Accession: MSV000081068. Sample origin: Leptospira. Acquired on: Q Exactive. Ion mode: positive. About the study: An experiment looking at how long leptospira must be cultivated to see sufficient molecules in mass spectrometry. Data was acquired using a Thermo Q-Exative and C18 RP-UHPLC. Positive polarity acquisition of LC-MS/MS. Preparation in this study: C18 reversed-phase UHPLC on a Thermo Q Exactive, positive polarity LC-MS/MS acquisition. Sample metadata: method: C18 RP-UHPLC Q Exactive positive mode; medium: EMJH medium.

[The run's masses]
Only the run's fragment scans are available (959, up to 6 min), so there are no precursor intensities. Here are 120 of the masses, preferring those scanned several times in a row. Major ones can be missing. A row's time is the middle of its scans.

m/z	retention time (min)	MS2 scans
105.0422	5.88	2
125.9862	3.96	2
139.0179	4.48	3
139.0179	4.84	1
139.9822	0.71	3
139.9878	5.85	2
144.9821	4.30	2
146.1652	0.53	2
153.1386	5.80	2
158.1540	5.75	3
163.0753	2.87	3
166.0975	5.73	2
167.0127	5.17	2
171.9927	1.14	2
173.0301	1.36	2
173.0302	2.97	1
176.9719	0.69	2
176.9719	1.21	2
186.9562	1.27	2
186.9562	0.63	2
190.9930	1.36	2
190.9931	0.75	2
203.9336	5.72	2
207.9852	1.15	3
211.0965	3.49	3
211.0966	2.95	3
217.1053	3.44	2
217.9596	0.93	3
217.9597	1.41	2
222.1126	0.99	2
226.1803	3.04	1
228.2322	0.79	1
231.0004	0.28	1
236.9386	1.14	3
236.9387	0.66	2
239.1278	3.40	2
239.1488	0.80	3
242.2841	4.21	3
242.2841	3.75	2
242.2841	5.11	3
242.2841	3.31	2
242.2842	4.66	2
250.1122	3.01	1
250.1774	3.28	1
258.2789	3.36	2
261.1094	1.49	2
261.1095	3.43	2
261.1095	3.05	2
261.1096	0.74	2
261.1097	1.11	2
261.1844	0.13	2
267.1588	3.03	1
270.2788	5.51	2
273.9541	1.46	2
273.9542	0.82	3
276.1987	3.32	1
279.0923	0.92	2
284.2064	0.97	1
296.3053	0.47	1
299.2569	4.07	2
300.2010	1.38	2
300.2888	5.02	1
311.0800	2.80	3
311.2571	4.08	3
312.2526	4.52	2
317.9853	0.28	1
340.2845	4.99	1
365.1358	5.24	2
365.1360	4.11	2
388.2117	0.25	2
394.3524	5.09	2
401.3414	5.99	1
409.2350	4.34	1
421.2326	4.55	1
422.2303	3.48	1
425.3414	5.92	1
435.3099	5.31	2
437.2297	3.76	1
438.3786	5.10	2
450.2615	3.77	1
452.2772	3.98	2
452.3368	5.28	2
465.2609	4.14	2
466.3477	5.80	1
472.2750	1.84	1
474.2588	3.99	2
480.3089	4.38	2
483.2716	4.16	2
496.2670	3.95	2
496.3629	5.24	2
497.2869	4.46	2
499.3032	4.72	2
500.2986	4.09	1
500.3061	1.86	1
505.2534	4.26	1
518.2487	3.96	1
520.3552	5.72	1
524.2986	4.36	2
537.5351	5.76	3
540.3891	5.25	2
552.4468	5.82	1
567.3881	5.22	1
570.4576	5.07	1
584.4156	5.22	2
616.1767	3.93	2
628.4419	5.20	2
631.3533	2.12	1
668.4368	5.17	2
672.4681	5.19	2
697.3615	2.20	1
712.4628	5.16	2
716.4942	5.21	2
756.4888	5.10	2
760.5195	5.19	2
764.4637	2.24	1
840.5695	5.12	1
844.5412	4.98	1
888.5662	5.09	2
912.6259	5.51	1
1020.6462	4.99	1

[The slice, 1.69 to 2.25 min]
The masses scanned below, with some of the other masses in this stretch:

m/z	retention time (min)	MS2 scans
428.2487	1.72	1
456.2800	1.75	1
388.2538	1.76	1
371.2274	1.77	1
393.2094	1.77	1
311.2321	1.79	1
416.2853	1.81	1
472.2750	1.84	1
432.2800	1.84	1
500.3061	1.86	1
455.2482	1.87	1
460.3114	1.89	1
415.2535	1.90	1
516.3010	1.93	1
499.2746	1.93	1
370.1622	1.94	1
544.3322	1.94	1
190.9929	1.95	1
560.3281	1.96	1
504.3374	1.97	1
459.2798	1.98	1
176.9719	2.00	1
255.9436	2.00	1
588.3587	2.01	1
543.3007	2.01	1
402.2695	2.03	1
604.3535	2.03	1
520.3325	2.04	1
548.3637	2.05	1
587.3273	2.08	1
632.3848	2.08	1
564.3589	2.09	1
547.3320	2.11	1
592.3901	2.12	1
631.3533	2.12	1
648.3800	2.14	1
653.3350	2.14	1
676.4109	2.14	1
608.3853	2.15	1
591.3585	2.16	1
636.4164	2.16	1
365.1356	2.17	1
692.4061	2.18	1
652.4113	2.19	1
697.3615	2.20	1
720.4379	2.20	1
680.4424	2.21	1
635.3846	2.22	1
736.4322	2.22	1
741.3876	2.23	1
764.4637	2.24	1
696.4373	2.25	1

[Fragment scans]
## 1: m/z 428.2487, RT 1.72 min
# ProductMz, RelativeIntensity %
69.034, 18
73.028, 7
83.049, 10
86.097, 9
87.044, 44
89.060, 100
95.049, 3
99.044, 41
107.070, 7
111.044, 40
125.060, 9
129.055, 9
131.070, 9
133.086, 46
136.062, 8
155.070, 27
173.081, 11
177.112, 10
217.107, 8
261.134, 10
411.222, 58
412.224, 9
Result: The ion is C18H38NO10+.
Peak formulas, by exact mass: 411.222: C18H35O10+ (loss of NH3); 217.107: C10H17O5+; 177.112: C8H17O4+; 173.081: C8H13O4+; 155.070: C8H11O3+; 133.086: C6H13O3+; 131.070: C6H11O3+; 129.055: C6H9O3+; 125.060: C7H9O2+; 111.044: C6H7O2+; 107.070: C4H11O3+; 99.044: C5H7O2+; 89.060: C4H9O2+; 87.044: C4H7O2+; 83.049: C5H7O+; 73.028: C3H5O2+; 69.034: C4H5O+

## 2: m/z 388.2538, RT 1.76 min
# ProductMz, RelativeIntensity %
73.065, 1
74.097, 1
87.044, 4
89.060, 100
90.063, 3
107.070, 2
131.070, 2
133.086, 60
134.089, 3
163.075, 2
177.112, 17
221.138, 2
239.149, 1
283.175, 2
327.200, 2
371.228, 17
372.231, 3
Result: Best structure, with high confidence: Octaethylene glycol, OCCOCCOCCOCCOCCOCCOCCOCCO (C16H34O9, [M+NH4]+). Likely class: Organooxygen compounds.
Ranked candidates for C16H34O9 [M+NH4]+: Octaethylene glycol, OCCOCCOCCOCCOCCOCCOCCOCCO (90%); something else (10%)
Peak formulas, by exact mass: 371.228: C16H35O9+ (loss of NH3); 177.112: C8H17O4+ (*CCOCCOCCOCCO); 133.086: C6H13O3+ (*CCOCCOCCO); 89.060: C4H9O2+ (*CCOCCO)

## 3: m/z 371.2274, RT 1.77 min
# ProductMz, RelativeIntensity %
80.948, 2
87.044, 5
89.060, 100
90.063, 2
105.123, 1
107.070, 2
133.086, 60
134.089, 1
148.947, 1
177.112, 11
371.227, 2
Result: Comes out with scan 2, and together they fit one molecule, C16H34O9, as [M+NH4]+ there and [M+H]+ here. Best structure, with high confidence: Octaethylene glycol, OCCOCCOCCOCCOCCOCCOCCOCCO (C16H34O9, [M+H]+).
Ranked candidates for C16H34O9 [M+H]+: Octaethylene glycol, OCCOCCOCCOCCOCCOCCOCCOCCO (92%); something else (8%)
Peak formulas, by exact mass: 371.227: C16H35O9+ (precursor); 177.112: C8H17O4+ (*CCOCCOCCOCCO); 133.086: C6H13O3+ (*CCOCCOCCO); 89.060: C4H9O2+ (*CCOCCO); 87.044: C4H7O2+

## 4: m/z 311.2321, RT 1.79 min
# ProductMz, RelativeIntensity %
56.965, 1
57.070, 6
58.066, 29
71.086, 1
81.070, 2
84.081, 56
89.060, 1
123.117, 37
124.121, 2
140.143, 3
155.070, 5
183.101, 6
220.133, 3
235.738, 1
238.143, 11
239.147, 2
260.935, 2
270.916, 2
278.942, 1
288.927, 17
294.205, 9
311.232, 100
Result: Candidate ion formulas, none certain: C17H31N2O3+, score 0.88. If right, neutral C17H30N2O3, [M+H]+. Under C17H31N2O3+: fragment formulas: 294.205 C17H28NO3+, 238.143 C13H20NO3+, 183.101 C10H15O3+, 155.070 C8H11O3+, 140.143 C9H18N+, 123.117 C9H15+, 84.081 C5H10N+, 58.066 C3H8N+, 57.070 C4H9+. Mass differences fit NH3 to 294.205.

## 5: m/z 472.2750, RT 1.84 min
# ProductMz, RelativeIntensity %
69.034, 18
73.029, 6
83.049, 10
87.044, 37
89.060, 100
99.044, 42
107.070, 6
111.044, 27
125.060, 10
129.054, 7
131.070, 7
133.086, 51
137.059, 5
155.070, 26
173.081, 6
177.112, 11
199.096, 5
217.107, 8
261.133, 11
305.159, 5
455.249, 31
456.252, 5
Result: C20H42NO11+; most likely C20H38O11 as [M+NH4]+. No structure assigned.
Ranked candidates for C20H38O11 [M+NH4]+: OCCOCCOCCOCCOC1COC2C(OCCOCCOCCO)COC12 (in silico) (12%); OCCOCCOCCOCCOC=COC=COCCOCCOCCOCCO (in silico) (3%); something else (85%)
Peak formulas, by exact mass: 455.249: C20H39O11+ (loss of NH3); 217.107: C10H17O5+; 199.096: C10H15O4+; 177.112: C8H17O4+; 173.081: C8H13O4+; 155.070: C8H11O3+; 137.059: C8H9O2+; 133.086: C6H13O3+; 131.070: C6H11O3+; 129.054: C6H9O3+; 125.060: C7H9O2+; 111.044: C6H7O2+; 107.070: C4H11O3+; 99.044: C5H7O2+; 89.060: C4H9O2+; 87.044: C4H7O2+; 83.049: C5H7O+; 73.029: C3H5O2+; 69.034: C4H5O+

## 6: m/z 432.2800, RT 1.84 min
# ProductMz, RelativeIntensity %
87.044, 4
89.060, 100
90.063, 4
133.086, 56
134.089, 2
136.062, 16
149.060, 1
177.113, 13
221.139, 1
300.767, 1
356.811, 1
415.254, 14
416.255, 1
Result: Likely Nonaethylene glycol, OCCOCCOCCOCCOCCOCCOCCOCCOCCO (C18H38O10, [M+NH4]+). Likely class: Organooxygen compounds.
Ranked candidates for C18H38O10 [M+NH4]+: Nonaethylene glycol, OCCOCCOCCOCCOCCOCCOCCOCCOCCO (87%); something else (13%)
Peak formulas, by exact mass: 415.254: C18H39O10+ (loss of NH3); 177.113: C8H17O4+ (*CCOCCOCCOCCO); 133.086: C6H13O3+ (*CCOCCOCCO); 89.060: C4H9O2+ (*CCOCCO); 87.044: C4H7O2+

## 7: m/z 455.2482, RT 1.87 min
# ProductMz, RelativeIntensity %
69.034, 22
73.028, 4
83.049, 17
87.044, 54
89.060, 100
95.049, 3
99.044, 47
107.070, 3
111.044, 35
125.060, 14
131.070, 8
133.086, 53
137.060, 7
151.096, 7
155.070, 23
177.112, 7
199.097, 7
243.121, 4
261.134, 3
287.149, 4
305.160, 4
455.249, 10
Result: Comes out with scan 5, and together they fit one molecule, C20H38O11, as [M+NH4]+ there and [M+H]+ here. The ion is then C20H39O11+.
Peak formulas, by exact mass: 455.249: C20H39O11+ (precursor); 199.097: C10H15O4+; 177.112: C8H17O4+; 155.070: C8H11O3+; 151.096: C6H15O4+; 137.060: C8H9O2+; 133.086: C6H13O3+; 131.070: C6H11O3+; 125.060: C7H9O2+; 111.044: C6H7O2+; 99.044: C5H7O2+; 89.060: C4H9O2+; 87.044: C4H7O2+; 83.049: C5H7O+; 69.034: C4H5O+

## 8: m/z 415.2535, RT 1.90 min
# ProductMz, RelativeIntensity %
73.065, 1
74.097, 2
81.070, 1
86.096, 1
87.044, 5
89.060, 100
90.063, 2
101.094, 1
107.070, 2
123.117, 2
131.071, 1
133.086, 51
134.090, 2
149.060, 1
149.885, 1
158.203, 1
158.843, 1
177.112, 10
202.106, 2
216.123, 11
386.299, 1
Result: Elutes with scan 6, and the two masses fit one molecule, C18H38O10, as [M+NH4]+ there and [M+H]+ here. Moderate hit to Nonaethylene glycol, OCCOCCOCCOCCOCCOCCOCCOCCOCCO; C18H38O10 as [M+H]+. The formula is firmer than the structure.
Peak formulas, by exact mass: 177.112: C8H17O4+; 133.086: C6H13O3+; 131.071: C6H11O3+; 107.070: C4H11O3+; 89.060: C4H9O2+; 87.044: C4H7O2+

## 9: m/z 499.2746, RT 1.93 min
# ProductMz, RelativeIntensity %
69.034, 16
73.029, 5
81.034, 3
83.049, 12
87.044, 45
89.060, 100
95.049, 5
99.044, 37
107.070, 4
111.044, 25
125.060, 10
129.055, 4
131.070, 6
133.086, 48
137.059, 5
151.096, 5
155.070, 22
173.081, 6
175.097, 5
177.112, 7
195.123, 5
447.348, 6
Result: C22H43O12+; most likely C22H42O12 as [M+H]+. No structure assigned.
Ranked candidates for C22H42O12 [M+H]+: OCCOCCOCCOCCOC1COC2C(OCCOCCOCCOCCO)COC12 (43%); O=C(CCCCC(=O)OCCOCCOCCOCCO)OCCOCCOCCOCCO (11%); something else (46%)
Peak formulas, by exact mass: 195.123: C8H19O5+; 177.112: C8H17O4+; 175.097: C8H15O4+; 173.081: C8H13O4+; 155.070: C8H11O3+; 151.096: C6H15O4+; 137.059: C8H9O2+; 133.086: C6H13O3+; 131.070: C6H11O3+; 129.055: C6H9O3+; 125.060: C7H9O2+; 111.044: C6H7O2+; 107.070: C4H11O3+; 99.044: C5H7O2+; 95.049: C6H7O+; 89.060: C4H9O2+; 87.044: C4H7O2+; 83.049: C5H7O+; 73.029: C3H5O2+; 69.034: C4H5O+

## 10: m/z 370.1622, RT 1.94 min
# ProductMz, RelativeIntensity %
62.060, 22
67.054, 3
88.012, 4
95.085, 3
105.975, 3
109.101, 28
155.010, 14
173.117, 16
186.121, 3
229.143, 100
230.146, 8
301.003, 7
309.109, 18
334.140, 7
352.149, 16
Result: C14H29NO8P+; most likely C14H28NO8P as [M+H]+. No structure assigned. Likely class: Glycerophospholipids.
Peak formulas, by exact mass: 334.140: C14H25NO6P+ (loss of 2 H2O); 309.109: C12H22O7P+ (loss of C2H7NO); 229.143: C12H21O4+ (loss of C2H8NO4P); 173.117: C9H17O3+ (loss of C5H12NO5P); 155.010: C3H8O5P+; 109.101: C8H13+; 62.060: C2H8NO+

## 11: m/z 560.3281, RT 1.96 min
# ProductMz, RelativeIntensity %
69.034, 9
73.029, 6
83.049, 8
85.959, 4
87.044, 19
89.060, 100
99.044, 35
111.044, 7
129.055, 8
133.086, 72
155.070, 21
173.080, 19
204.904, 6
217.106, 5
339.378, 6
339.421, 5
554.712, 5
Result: C24H50NO13+; most likely C24H46O13 as [M+NH4]+. No structure assigned.
Peak formulas, by exact mass: 217.106: C10H17O5+; 173.080: C8H13O4+; 155.070: C8H11O3+; 133.086: C6H13O3+; 129.055: C6H9O3+; 111.044: C6H7O2+; 99.044: C5H7O2+; 89.060: C4H9O2+; 87.044: C4H7O2+; 83.049: C5H7O+; 73.029: C3H5O2+; 69.034: C4H5O+

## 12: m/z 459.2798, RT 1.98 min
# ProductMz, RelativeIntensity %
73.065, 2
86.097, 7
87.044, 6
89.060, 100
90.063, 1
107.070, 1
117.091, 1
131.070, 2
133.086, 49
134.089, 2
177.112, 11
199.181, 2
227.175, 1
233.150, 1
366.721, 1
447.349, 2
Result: Best structure, with high confidence: decaethylene glycol, OCCOCCOCCOCCOCCOCCOCCOCCOCCOCCO (C20H42O11, [M+H]+). Likely class: Organooxygen compounds.
Ranked candidates for C20H42O11 [M+H]+: decaethylene glycol, OCCOCCOCCOCCOCCOCCOCCOCCOCCOCCO (91%); something else (9%)
Peak formulas, by exact mass: 177.112: C8H17O4+ (*CCOCCOCCOCCO); 133.086: C6H13O3+ (*CCOCCOCCO); 89.060: C4H9O2+ (*CCOCCO); 87.044: C4H7O2+

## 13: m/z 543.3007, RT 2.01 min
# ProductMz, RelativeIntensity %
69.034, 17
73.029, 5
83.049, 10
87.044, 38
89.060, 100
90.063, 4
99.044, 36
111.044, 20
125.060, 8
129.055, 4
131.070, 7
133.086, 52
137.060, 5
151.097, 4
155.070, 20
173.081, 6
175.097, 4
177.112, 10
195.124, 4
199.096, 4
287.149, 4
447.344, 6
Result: Appears at about the same time as scan 11, and together they fit one molecule, C24H46O13, as [M+NH4]+ there and [M+H]+ here. That would make the ion C24H47O13+.
Ranked candidates for C24H46O13 [M+H]+: OCCOCCOCCOCCOCCOC1COC2C(OCCOCCOCCOCCO)COC12 (in silico) (9%); O=C(O)CCCCC(=O)OCCOCCOCCOCCOCCOCCOCCOCCOCCO (4%); something else (87%)
Peak formulas, by exact mass: 199.096: C10H15O4+; 195.124: C8H19O5+; 177.112: C8H17O4+; 173.081: C8H13O4+; 155.070: C8H11O3+; 151.097: C6H15O4+; 137.060: C8H9O2+; 133.086: C6H13O3+; 131.070: C6H11O3+; 129.055: C6H9O3+; 125.060: C7H9O2+; 111.044: C6H7O2+; 99.044: C5H7O2+; 89.060: C4H9O2+; 87.044: C4H7O2+; 83.049: C5H7O+; 73.029: C3H5O2+; 69.034: C4H5O+

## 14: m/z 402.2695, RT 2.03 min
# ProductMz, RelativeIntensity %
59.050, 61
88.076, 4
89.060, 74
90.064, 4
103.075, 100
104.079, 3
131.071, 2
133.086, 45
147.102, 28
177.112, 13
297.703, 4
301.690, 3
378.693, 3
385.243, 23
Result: Likely COCCOCCOCCOCCOCCOCCOCCOCCO (C17H36O9, [M+NH4]+). Likely class: Organooxygen compounds.
Ranked candidates for C17H36O9 [M+NH4]+: COCCOCCOCCOCCOCCOCCOCCOCCO (75%); something else (25%)
Peak formulas, by exact mass: 385.243: C17H37O9+ (loss of NH3); 177.112: C8H17O4+; 147.102: C7H15O3+ (*CCOCCOCCOC); 133.086: C6H13O3+; 103.075: C5H11O2+ (*CCOCCOC); 89.060: C4H9O2+; 59.050: C3H7O+

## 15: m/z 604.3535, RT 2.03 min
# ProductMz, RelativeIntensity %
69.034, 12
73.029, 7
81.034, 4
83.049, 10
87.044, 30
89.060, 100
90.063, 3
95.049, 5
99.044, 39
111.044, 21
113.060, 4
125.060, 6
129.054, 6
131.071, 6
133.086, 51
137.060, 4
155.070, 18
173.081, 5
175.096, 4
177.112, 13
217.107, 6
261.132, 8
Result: C26H54NO14+; most likely C26H50O14 as [M+NH4]+. No structure assigned.
Peak formulas, by exact mass: 261.132: C12H21O6+; 217.107: C10H17O5+; 177.112: C8H17O4+; 173.081: C8H13O4+; 155.070: C8H11O3+; 137.060: C8H9O2+; 133.086: C6H13O3+; 131.071: C6H11O3+; 129.054: C6H9O3+; 125.060: C7H9O2+; 113.060: C6H9O2+; 111.044: C6H7O2+; 99.044: C5H7O2+; 95.049: C6H7O+; 89.060: C4H9O2+; 87.044: C4H7O2+; 83.049: C5H7O+; 81.034: C5H5O+; 73.029: C3H5O2+; 69.034: C4H5O+

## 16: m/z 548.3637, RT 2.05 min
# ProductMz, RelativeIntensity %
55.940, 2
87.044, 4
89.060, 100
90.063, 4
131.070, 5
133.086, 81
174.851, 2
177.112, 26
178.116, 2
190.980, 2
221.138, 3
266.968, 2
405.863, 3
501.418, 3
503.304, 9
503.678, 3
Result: C24H54NO12+; most likely C24H50O12 as [M+NH4]+. No structure assigned. Likely class: Organooxygen compounds.
Ranked candidates for C24H50O12 [M+NH4]+: CCOCCOCCOCCOCCOCCOCCOCCOCCOCCOCCOCCO (in silico) (13%); something else (87%)
Peak formulas, by exact mass: 177.112: C8H17O4+; 133.086: C6H13O3+; 131.070: C6H11O3+; 89.060: C4H9O2+; 87.044: C4H7O2+

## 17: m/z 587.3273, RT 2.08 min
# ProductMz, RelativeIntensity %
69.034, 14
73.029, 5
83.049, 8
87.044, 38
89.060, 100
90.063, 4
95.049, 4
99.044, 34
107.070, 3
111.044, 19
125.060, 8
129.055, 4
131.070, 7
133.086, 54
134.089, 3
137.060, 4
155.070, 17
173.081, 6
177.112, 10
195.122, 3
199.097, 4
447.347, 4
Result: Comes out with scan 15, and the two masses fit one molecule, C26H50O14, as [M+NH4]+ there and [M+H]+ here. That would make the ion C26H51O14+.
Ranked candidates for C26H50O14 [M+H]+: OCCOCCOCCOCCOCCOC1COC2C(OCCOCCOCCOCCOCCO)COC12 (in silico) (9%); O=C(CCCCC(=O)OCCOCCOCCOCCOCCO)OCCOCCOCCOCCOCCO (in silico) (4%); something else (87%)
Peak formulas, by exact mass: 177.112: C8H17O4+; 173.081: C8H13O4+; 155.070: C8H11O3+; 137.060: C8H9O2+; 133.086: C6H13O3+; 131.070: C6H11O3+; 125.060: C7H9O2+; 111.044: C6H7O2+; 99.044: C5H7O2+; 95.049: C6H7O+; 89.060: C4H9O2+; 87.044: C4H7O2+; 83.049: C5H7O+; 73.029: C3H5O2+; 69.034: C4H5O+

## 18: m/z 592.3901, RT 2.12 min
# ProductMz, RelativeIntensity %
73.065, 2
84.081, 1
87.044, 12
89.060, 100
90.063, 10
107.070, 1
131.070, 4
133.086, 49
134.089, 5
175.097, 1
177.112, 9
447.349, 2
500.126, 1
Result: C26H58NO13+; most likely C26H54O13 as [M+NH4]+. No structure assigned.
Ranked candidates for C26H54O13 [M+NH4]+: CCOCCOCCOCCOCCOCCOCCOCCOCCOCCOCCOCCOCCO (43%); OCCOCCOCCOCCOCCOCCCCOCCOCCOCCOCCOCCOCCO (5%); something else (52%)
Peak formulas, by exact mass: 177.112: C8H17O4+; 133.086: C6H13O3+; 89.060: C4H9O2+; 87.044: C4H7O2+

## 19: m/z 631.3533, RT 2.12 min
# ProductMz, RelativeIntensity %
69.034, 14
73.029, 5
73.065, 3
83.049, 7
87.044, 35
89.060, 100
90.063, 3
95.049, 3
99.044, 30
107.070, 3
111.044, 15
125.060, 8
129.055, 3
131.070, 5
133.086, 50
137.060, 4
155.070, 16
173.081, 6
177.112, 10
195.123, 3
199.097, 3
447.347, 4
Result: C28H55O15+; most likely C28H54O15 as [M+H]+. No structure assigned.
Ranked candidates for C28H54O15 [M+H]+: OCCOCCOCCOCCOCCOCCOC1COC2C(OCCOCCOCCOCCOCCO)COC12 (in silico) (17%); something else (83%)
Peak formulas, by exact mass: 177.112: C8H17O4+; 173.081: C8H13O4+; 155.070: C8H11O3+; 133.086: C6H13O3+; 131.070: C6H11O3+; 125.060: C7H9O2+; 111.044: C6H7O2+; 99.044: C5H7O2+; 89.060: C4H9O2+; 87.044: C4H7O2+; 83.049: C5H7O+; 73.029: C3H5O2+; 69.034: C4H5O+

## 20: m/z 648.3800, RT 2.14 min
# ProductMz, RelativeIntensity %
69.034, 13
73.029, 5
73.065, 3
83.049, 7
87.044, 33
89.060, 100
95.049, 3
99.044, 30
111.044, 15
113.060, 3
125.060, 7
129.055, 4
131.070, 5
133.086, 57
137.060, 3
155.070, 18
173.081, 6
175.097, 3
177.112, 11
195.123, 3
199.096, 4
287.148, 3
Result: Comes out with scan 19, and together they fit one molecule, C28H54O15, as [M+H]+ there and [M+NH4]+ here. So this ion is probably C28H58NO15+.
Ranked candidates for C28H54O15 [M+NH4]+: OCCOCCOCCOCCOCCOCCOC1COC2C(OCCOCCOCCOCCOCCO)COC12 (in silico) (14%); something else (86%)
Peak formulas, by exact mass: 199.096: C10H15O4+; 177.112: C8H17O4+; 173.081: C8H13O4+; 155.070: C8H11O3+; 133.086: C6H13O3+; 131.070: C6H11O3+; 125.060: C7H9O2+; 111.044: C6H7O2+; 99.044: C5H7O2+; 89.060: C4H9O2+; 87.044: C4H7O2+; 83.049: C5H7O+; 73.029: C3H5O2+; 69.034: C4H5O+

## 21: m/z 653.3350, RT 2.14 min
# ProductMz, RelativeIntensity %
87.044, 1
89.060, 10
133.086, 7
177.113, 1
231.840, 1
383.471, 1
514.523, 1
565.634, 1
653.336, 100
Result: Appears at about the same time as scan 19, and the two masses fit one molecule, C28H54O15, as [M+H]+ there and [M+Na]+ here. That would make the ion C28H54NaO15+.
Peak formulas, by exact mass: 653.336: C28H54NaO15+ (precursor); 177.113: C8H17O4+; 133.086: C6H13O3+; 89.060: C4H9O2+; 87.044: C4H7O2+

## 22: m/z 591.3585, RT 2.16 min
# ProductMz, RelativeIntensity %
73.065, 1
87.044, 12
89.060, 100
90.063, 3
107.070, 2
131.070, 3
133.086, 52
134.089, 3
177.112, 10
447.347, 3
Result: Level 2: HO-PEG13-OH | C26H54O14 | [M+H]+ | OCCOCCOCCOCCOCCOCCOCCOCCOCCOCCOCCOCCOCCO.
Peak formulas, by exact mass: 177.112: C8H17O4+ (*CCOCCOCCOCCO); 133.086: C6H13O3+ (*CCOCCOCCO); 131.070: C6H11O3+; 89.060: C4H9O2+ (*CCOCCO); 87.044: C4H7O2+

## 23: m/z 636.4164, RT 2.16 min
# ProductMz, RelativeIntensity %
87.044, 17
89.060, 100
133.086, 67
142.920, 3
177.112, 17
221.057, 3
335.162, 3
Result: C28H62NO14+; most likely C28H58O14 as [M+NH4]+. No structure assigned.
Ranked candidates for C28H58O14 [M+NH4]+: CCOCCOCCOCCOCCOCCOCCOCCOCCOCCOCCOCCOCCOCCO (19%); OCCOCCOCCOCCOCCOCCOCCCCOCCOCCOCCOCCOCCOCCO (in silico) (13%); something else (68%)
Peak formulas, by exact mass: 177.112: C8H17O4+; 133.086: C6H13O3+; 89.060: C4H9O2+; 87.044: C4H7O2+

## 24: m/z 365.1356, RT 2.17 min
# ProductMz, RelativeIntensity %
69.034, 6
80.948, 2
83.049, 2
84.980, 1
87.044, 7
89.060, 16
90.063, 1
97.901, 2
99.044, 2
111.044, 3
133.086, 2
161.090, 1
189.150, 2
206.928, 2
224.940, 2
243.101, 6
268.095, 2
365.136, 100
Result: [M+Na]+ of C20H22O5; a weak lead is Di(propylene glycol) dibenzoate, CC(COCC(C)OC(=O)c1ccccc1)OC(=O)c1ccccc1 or something close to it. This ion alone may not settle the call.
Peak formulas, by exact mass: 365.136: C20H22NaO5+ (precursor); 111.044: C6H7O2+; 99.044: C5H7O2+; 87.044: C4H7O2+; 83.049: C5H7O+; 69.034: C4H5O+

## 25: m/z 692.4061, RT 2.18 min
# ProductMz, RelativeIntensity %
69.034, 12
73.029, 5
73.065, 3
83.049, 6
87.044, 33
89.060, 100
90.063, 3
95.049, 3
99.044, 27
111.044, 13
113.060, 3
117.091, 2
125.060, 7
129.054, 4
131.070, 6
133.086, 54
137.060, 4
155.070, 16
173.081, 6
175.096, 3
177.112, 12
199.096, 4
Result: C30H62NO16+; most likely C30H58O16 as [M+NH4]+. No structure assigned.
Peak formulas, by exact mass: 177.112: C8H17O4+; 173.081: C8H13O4+; 155.070: C8H11O3+; 133.086: C6H13O3+; 131.070: C6H11O3+; 125.060: C7H9O2+; 111.044: C6H7O2+; 99.044: C5H7O2+; 89.060: C4H9O2+; 87.044: C4H7O2+; 83.049: C5H7O+; 73.029: C3H5O2+; 69.034: C4H5O+

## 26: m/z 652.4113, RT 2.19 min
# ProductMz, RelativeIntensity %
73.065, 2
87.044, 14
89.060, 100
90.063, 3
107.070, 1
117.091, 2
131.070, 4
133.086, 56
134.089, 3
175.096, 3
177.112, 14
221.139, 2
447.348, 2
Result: Formula C28H58O15, ion [M+NH4]+. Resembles HO-PEG14-OH (OCCOCCOCCOCCOCCOCCOCCOCCOCCOCCOCCOCCOCCOCCO) but not peak for peak; possibly an isomer.
Peak formulas, by exact mass: 221.139: C10H21O5+; 177.112: C8H17O4+; 175.096: C8H15O4+; 133.086: C6H13O3+; 131.070: C6H11O3+; 117.091: C6H13O2+; 89.060: C4H9O2+; 87.044: C4H7O2+; 73.065: C4H9O+

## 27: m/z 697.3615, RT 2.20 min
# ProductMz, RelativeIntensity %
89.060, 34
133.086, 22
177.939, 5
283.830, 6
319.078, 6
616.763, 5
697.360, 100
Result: Appears at about the same time as scan 25, and together they fit one molecule, C30H58O16, as [M+NH4]+ there and [M+Na]+ here. So this ion is probably C30H58NaO16+.
Peak formulas, by exact mass: 697.360: C30H58NaO16+ (precursor); 133.086: C6H13O3+; 89.060: C4H9O2+

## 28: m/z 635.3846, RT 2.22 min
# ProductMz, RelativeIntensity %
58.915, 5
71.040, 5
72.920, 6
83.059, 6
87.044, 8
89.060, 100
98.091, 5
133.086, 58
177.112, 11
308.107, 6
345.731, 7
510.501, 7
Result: Appears at about the same time as scan 26, and together they fit one molecule, C28H58O15, as [M+NH4]+ there and [M+H]+ here. Likely HO-PEG14-OH, OCCOCCOCCOCCOCCOCCOCCOCCOCCOCCOCCOCCOCCOCCO (C28H58O15, [M+H]+). Likely class: Organooxygen compounds.
Ranked candidates for C28H58O15 [M+H]+: HO-PEG14-OH, OCCOCCOCCOCCOCCOCCOCCOCCOCCOCCOCCOCCOCCOCCO (81%); something else (19%)
Peak formulas, by exact mass: 177.112: C8H17O4+ (*CCOCCOCCOCCO); 133.086: C6H13O3+ (*CCOCCOCCO); 89.060: C4H9O2+ (*CCOCCO); 87.044: C4H7O2+

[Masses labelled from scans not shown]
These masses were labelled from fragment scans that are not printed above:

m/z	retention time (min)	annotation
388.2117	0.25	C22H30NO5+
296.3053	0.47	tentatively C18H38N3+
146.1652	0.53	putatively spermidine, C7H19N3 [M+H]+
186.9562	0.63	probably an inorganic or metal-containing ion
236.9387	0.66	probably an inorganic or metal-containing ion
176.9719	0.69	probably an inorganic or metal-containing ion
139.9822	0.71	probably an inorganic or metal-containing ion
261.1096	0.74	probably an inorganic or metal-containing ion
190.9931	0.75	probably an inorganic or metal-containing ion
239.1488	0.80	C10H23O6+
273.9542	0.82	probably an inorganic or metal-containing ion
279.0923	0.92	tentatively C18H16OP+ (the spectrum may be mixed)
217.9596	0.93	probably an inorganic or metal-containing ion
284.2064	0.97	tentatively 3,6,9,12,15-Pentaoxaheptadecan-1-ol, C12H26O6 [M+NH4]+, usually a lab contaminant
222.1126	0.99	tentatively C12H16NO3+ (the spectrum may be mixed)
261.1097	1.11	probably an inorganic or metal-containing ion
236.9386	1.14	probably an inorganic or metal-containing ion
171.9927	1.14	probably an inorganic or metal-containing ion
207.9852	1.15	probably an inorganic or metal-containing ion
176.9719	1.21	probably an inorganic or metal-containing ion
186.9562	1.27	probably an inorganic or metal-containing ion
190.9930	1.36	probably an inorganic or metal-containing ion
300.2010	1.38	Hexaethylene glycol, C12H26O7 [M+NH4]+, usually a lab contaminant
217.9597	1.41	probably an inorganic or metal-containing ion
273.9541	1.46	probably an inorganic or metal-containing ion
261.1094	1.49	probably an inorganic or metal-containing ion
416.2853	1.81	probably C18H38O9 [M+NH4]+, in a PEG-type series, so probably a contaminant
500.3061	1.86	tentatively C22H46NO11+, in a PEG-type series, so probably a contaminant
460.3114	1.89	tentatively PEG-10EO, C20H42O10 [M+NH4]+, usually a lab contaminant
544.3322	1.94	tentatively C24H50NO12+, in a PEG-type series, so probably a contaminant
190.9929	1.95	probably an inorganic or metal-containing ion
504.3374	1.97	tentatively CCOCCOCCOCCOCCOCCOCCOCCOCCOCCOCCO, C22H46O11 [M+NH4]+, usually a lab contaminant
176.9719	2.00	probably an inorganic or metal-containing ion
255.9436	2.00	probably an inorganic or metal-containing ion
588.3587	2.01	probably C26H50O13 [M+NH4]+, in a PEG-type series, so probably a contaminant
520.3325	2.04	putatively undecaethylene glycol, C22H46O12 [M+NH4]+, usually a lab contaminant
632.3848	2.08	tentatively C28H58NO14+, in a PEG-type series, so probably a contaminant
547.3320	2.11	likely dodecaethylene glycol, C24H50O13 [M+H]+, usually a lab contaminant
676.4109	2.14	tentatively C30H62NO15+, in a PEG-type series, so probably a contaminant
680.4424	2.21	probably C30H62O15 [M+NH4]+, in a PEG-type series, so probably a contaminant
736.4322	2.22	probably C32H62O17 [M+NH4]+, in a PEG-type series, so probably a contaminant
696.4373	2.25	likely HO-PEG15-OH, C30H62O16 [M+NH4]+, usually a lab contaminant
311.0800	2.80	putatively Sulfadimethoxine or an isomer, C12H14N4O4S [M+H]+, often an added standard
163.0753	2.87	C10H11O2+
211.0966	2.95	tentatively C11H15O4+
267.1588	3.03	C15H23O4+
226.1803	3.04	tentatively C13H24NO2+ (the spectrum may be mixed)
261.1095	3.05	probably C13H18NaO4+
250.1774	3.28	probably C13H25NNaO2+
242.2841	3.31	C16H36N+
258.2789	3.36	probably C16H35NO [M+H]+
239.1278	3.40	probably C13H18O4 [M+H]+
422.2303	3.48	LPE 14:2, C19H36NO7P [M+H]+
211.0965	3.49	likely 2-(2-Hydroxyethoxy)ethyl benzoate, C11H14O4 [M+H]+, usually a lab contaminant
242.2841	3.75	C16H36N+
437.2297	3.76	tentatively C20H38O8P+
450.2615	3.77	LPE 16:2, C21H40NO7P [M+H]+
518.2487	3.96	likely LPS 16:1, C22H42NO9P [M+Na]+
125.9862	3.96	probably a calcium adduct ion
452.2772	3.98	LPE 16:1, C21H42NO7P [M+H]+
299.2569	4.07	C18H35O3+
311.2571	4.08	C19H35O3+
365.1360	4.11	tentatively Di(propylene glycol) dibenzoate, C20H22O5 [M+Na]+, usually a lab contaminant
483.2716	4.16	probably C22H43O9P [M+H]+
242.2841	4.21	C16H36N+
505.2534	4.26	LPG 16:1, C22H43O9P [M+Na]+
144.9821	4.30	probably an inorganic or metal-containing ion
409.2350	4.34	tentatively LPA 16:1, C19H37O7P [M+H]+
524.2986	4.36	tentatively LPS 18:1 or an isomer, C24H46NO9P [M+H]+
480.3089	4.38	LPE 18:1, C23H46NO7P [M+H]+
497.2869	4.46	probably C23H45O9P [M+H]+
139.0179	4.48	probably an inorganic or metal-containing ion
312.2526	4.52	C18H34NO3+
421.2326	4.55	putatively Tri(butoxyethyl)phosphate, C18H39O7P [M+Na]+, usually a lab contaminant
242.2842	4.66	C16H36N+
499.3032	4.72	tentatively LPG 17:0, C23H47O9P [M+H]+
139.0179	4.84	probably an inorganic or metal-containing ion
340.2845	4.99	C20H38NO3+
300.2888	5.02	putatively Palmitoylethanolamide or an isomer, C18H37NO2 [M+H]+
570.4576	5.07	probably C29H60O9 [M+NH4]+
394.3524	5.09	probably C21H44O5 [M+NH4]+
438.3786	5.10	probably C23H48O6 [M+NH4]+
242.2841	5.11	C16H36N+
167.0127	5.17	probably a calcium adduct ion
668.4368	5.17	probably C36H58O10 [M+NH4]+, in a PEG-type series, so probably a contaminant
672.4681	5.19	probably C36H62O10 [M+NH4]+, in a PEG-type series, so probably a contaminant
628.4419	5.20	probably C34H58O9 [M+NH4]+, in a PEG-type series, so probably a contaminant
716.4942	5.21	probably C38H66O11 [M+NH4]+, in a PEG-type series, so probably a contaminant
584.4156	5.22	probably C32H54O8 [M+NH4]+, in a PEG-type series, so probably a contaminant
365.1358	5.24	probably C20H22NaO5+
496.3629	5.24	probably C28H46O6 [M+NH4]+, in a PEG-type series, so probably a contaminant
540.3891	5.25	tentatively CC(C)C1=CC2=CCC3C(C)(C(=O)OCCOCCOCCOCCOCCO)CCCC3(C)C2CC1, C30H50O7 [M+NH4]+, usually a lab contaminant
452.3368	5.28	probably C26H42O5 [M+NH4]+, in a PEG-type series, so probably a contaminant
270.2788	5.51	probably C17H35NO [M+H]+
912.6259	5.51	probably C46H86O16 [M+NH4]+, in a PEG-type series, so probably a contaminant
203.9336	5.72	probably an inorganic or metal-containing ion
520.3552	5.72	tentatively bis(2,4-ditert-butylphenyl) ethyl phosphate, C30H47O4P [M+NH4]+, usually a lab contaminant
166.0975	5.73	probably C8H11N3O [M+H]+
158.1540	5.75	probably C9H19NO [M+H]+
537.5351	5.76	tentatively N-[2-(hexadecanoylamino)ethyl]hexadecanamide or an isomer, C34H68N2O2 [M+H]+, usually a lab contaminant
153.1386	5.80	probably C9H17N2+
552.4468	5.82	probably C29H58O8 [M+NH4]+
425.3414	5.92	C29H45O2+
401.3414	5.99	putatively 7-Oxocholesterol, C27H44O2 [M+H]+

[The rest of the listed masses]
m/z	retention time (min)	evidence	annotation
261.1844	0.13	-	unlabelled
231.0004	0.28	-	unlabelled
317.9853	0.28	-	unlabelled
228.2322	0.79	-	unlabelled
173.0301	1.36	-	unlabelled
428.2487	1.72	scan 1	C18H38NO10+, in a PEG-type series, so probably a contaminant
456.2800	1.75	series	probably a PEG-type polymer or detergent, in a series with steps of C2H4O
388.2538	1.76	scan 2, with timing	probably [M+NH4]+ of the molecule that gives 371.2274 (Octaethylene glycol), usually a lab contaminant
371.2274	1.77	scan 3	Octaethylene glycol, C16H34O9 [M+H]+, usually a lab contaminant
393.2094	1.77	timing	probably [M+Na]+ of the molecule that gives 371.2274 (Octaethylene glycol), usually a lab contaminant
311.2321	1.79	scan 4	unlabelled
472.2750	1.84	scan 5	probably C20H38O11 [M+NH4]+, in a PEG-type series, so probably a contaminant
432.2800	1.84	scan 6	likely Nonaethylene glycol, C18H38O10 [M+NH4]+, usually a lab contaminant
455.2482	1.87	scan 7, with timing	probably [M+H]+ of the molecule that gives 472.2750 (C20H38O11), in a PEG-type series, so probably a contaminant
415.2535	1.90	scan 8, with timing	probably [M+H]+ of the molecule that gives 432.2800 (likely Nonaethylene glycol), usually a lab contaminant
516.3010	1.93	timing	probably [M+NH4]+ of the molecule that gives 499.2746 (C22H42O12), in a PEG-type series, so probably a contaminant
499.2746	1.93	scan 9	probably C22H42O12 [M+H]+, in a PEG-type series, so probably a contaminant
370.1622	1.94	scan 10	probably C14H28NO8P [M+H]+
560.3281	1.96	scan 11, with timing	probably [M+NH4]+ of the molecule that gives 543.3007 (C24H46O13), in a PEG-type series, so probably a contaminant
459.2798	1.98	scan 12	decaethylene glycol, C20H42O11 [M+H]+, usually a lab contaminant
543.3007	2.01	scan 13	probably C24H46O13 [M+H]+, in a PEG-type series, so probably a contaminant
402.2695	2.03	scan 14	likely COCCOCCOCCOCCOCCOCCOCCOCCO, C17H36O9 [M+NH4]+, usually a lab contaminant
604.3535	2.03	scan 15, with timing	probably [M+NH4]+ of the molecule that gives 587.3273 (C26H50O14), in a PEG-type series, so probably a contaminant
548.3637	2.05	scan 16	probably C24H50O12 [M+NH4]+, in a PEG-type series, so probably a contaminant
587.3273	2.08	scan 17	probably C26H50O14 [M+H]+, in a PEG-type series, so probably a contaminant
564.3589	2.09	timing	probably [M+NH4]+ of the molecule that gives 547.3320 (likely dodecaethylene glycol), usually a lab contaminant
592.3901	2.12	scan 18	probably C26H54O13 [M+NH4]+, in a PEG-type series, so probably a contaminant
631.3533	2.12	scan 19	probably C28H54O15 [M+H]+, in a PEG-type series, so probably a contaminant
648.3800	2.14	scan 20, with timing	probably [M+NH4]+ of the molecule that gives 631.3533 (C28H54O15), in a PEG-type series, so probably a contaminant
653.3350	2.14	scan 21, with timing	probably [M+Na]+ of the molecule that gives 631.3533 (C28H54O15), in a PEG-type series, so probably a contaminant
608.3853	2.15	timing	probably [M+NH4]+ of the molecule that gives 591.3585 (putatively HO-PEG13-OH), usually a lab contaminant
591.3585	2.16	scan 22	putatively HO-PEG13-OH, C26H54O14 [M+H]+, usually a lab contaminant
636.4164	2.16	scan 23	probably C28H58O14 [M+NH4]+, in a PEG-type series, so probably a contaminant
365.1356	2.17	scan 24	tentatively Di(propylene glycol) dibenzoate or an isomer, C20H22O5 [M+Na]+, usually a lab contaminant
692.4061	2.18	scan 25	probably C30H58O16 [M+NH4]+, in a PEG-type series, so probably a contaminant
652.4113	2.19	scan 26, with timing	probably [M+NH4]+ of the molecule that gives 635.3846 (likely HO-PEG14-OH), usually a lab contaminant
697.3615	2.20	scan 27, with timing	probably [M+Na]+ of the molecule that gives 692.4061 (C30H58O16), in a PEG-type series, so probably a contaminant
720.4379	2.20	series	probably a PEG-type polymer or detergent, in a series with steps of C2H4O
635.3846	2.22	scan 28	likely HO-PEG14-OH, C28H58O15 [M+H]+, usually a lab contaminant
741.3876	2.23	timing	probably [M+Na]+ of the molecule that gives 736.4322 (C32H62O17), in a PEG-type series, so probably a contaminant
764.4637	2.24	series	probably a PEG-type polymer or detergent, in a series with steps of C2H4O
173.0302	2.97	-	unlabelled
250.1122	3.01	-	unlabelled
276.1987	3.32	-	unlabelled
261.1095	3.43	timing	probably [M+Na]+ of the molecule that gives 239.1278 (C13H18O4)
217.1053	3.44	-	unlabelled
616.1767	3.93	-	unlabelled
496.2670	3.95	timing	probably [M+H]+ of the molecule that gives 518.2487 (likely LPS 16:1)
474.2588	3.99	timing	probably [M+Na]+ of the molecule that gives 452.2772 (LPE 16:1)
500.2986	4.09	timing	probably [M+NH4]+ of the molecule that gives 483.2716 (C22H43O9P)
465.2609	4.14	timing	probably [M+H-H2O]+ of the molecule that gives 483.2716 (C22H43O9P)
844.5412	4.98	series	probably a PEG-type polymer or detergent, in a series with steps of C2H4O
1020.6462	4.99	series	probably a PEG-type polymer or detergent, in a series with steps of C2H4O
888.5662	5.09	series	probably a PEG-type polymer or detergent, in a series with steps of C2H4O
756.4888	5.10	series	probably a PEG-type polymer or detergent, in a series with steps of C2H4O
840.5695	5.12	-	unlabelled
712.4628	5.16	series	probably a PEG-type polymer or detergent, in a series with steps of C2H4O
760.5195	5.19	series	probably a PEG-type polymer or detergent, in a series with steps of C2H4O
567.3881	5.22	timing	probably [M+H]+ of the molecule that gives 584.4156 (C32H54O8), in a PEG-type series, so probably a contaminant
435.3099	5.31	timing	probably [M+H]+ of the molecule that gives 452.3368 (C26H42O5), in a PEG-type series, so probably a contaminant
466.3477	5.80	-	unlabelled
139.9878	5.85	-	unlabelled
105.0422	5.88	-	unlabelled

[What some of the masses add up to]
- At 1.77 min, 3 masses probably come from one molecule, Octaethylene glycol (C16H34O9), usually a lab contaminant: 371.2274 [M+H]+, 393.2094 [M+Na]+ and 388.2538 [M+NH4]+.
- At 1.84 min, 2 masses probably come from one molecule, C20H38O11, in a PEG-type series, so probably a contaminant: 472.2750 [M+NH4]+ and 455.2482 [M+H]+.
- At 1.84 min, 2 masses probably come from one molecule, likely Nonaethylene glycol (C18H38O10), usually a lab contaminant: 432.2800 [M+NH4]+ and 415.2535 [M+H]+.
- At 1.93 min, 2 masses probably come from one molecule, C22H42O12, in a PEG-type series, so probably a contaminant: 499.2746 [M+H]+ and 516.3010 [M+NH4]+.
- At 2.01 min, 2 masses probably come from one molecule, C24H46O13, in a PEG-type series, so probably a contaminant: 543.3007 [M+H]+ and 560.3281 [M+NH4]+.
- At 2.08 min, 2 masses probably come from one molecule, C26H50O14, in a PEG-type series, so probably a contaminant: 587.3273 [M+H]+ and 604.3535 [M+NH4]+.
- At 2.11 min, 2 masses probably come from one molecule, likely dodecaethylene glycol (C24H50O13), usually a lab contaminant: 547.3320 [M+H]+ and 564.3589 [M+NH4]+.
- At 2.12 min, 3 masses probably come from one molecule, C28H54O15, in a PEG-type series, so probably a contaminant: 631.3533 [M+H]+, 653.3350 [M+Na]+ and 648.3800 [M+NH4]+.
- At 2.16 min, 2 masses probably come from one molecule, putatively HO-PEG13-OH (C26H54O14), usually a lab contaminant: 591.3585 [M+H]+ and 608.3853 [M+NH4]+.
- At 2.18 min, 2 masses probably come from one molecule, C30H58O16, in a PEG-type series, so probably a contaminant: 692.4061 [M+NH4]+ and 697.3615 [M+Na]+.
- At 2.22 min, 2 masses probably come from one molecule, likely HO-PEG14-OH (C28H58O15), usually a lab contaminant: 635.3846 [M+H]+ and 652.4113 [M+NH4]+.
- At 2.22 min, 2 masses probably come from one molecule, C32H62O17, in a PEG-type series, so probably a contaminant: 736.4322 [M+NH4]+ and 741.3876 [M+Na]+.
- At 3.40 min, 2 masses probably come from one molecule, C13H18O4: 239.1278 [M+H]+ and 261.1095 [M+Na]+.
- At 3.96 min, 2 masses probably come from one molecule, likely LPS 16:1 (C22H42NO9P): 518.2487 [M+Na]+ and 496.2670 [M+H]+.
- At 3.98 min, 2 masses probably come from one molecule, LPE 16:1 (C21H42NO7P): 452.2772 [M+H]+ and 474.2588 [M+Na]+.
- At 4.16 min, 3 masses probably come from one molecule, C22H43O9P: 483.2716 [M+H]+, 500.2986 [M+NH4]+ and 465.2609 [M+H-H2O]+.
- At 5.22 min, 2 masses probably come from one molecule, C32H54O8, in a PEG-type series, so probably a contaminant: 584.4156 [M+NH4]+ and 567.3881 [M+H]+.
- At 5.28 min, 2 masses probably come from one molecule, C26H42O5, in a PEG-type series, so probably a contaminant: 452.3368 [M+NH4]+ and 435.3099 [M+H]+.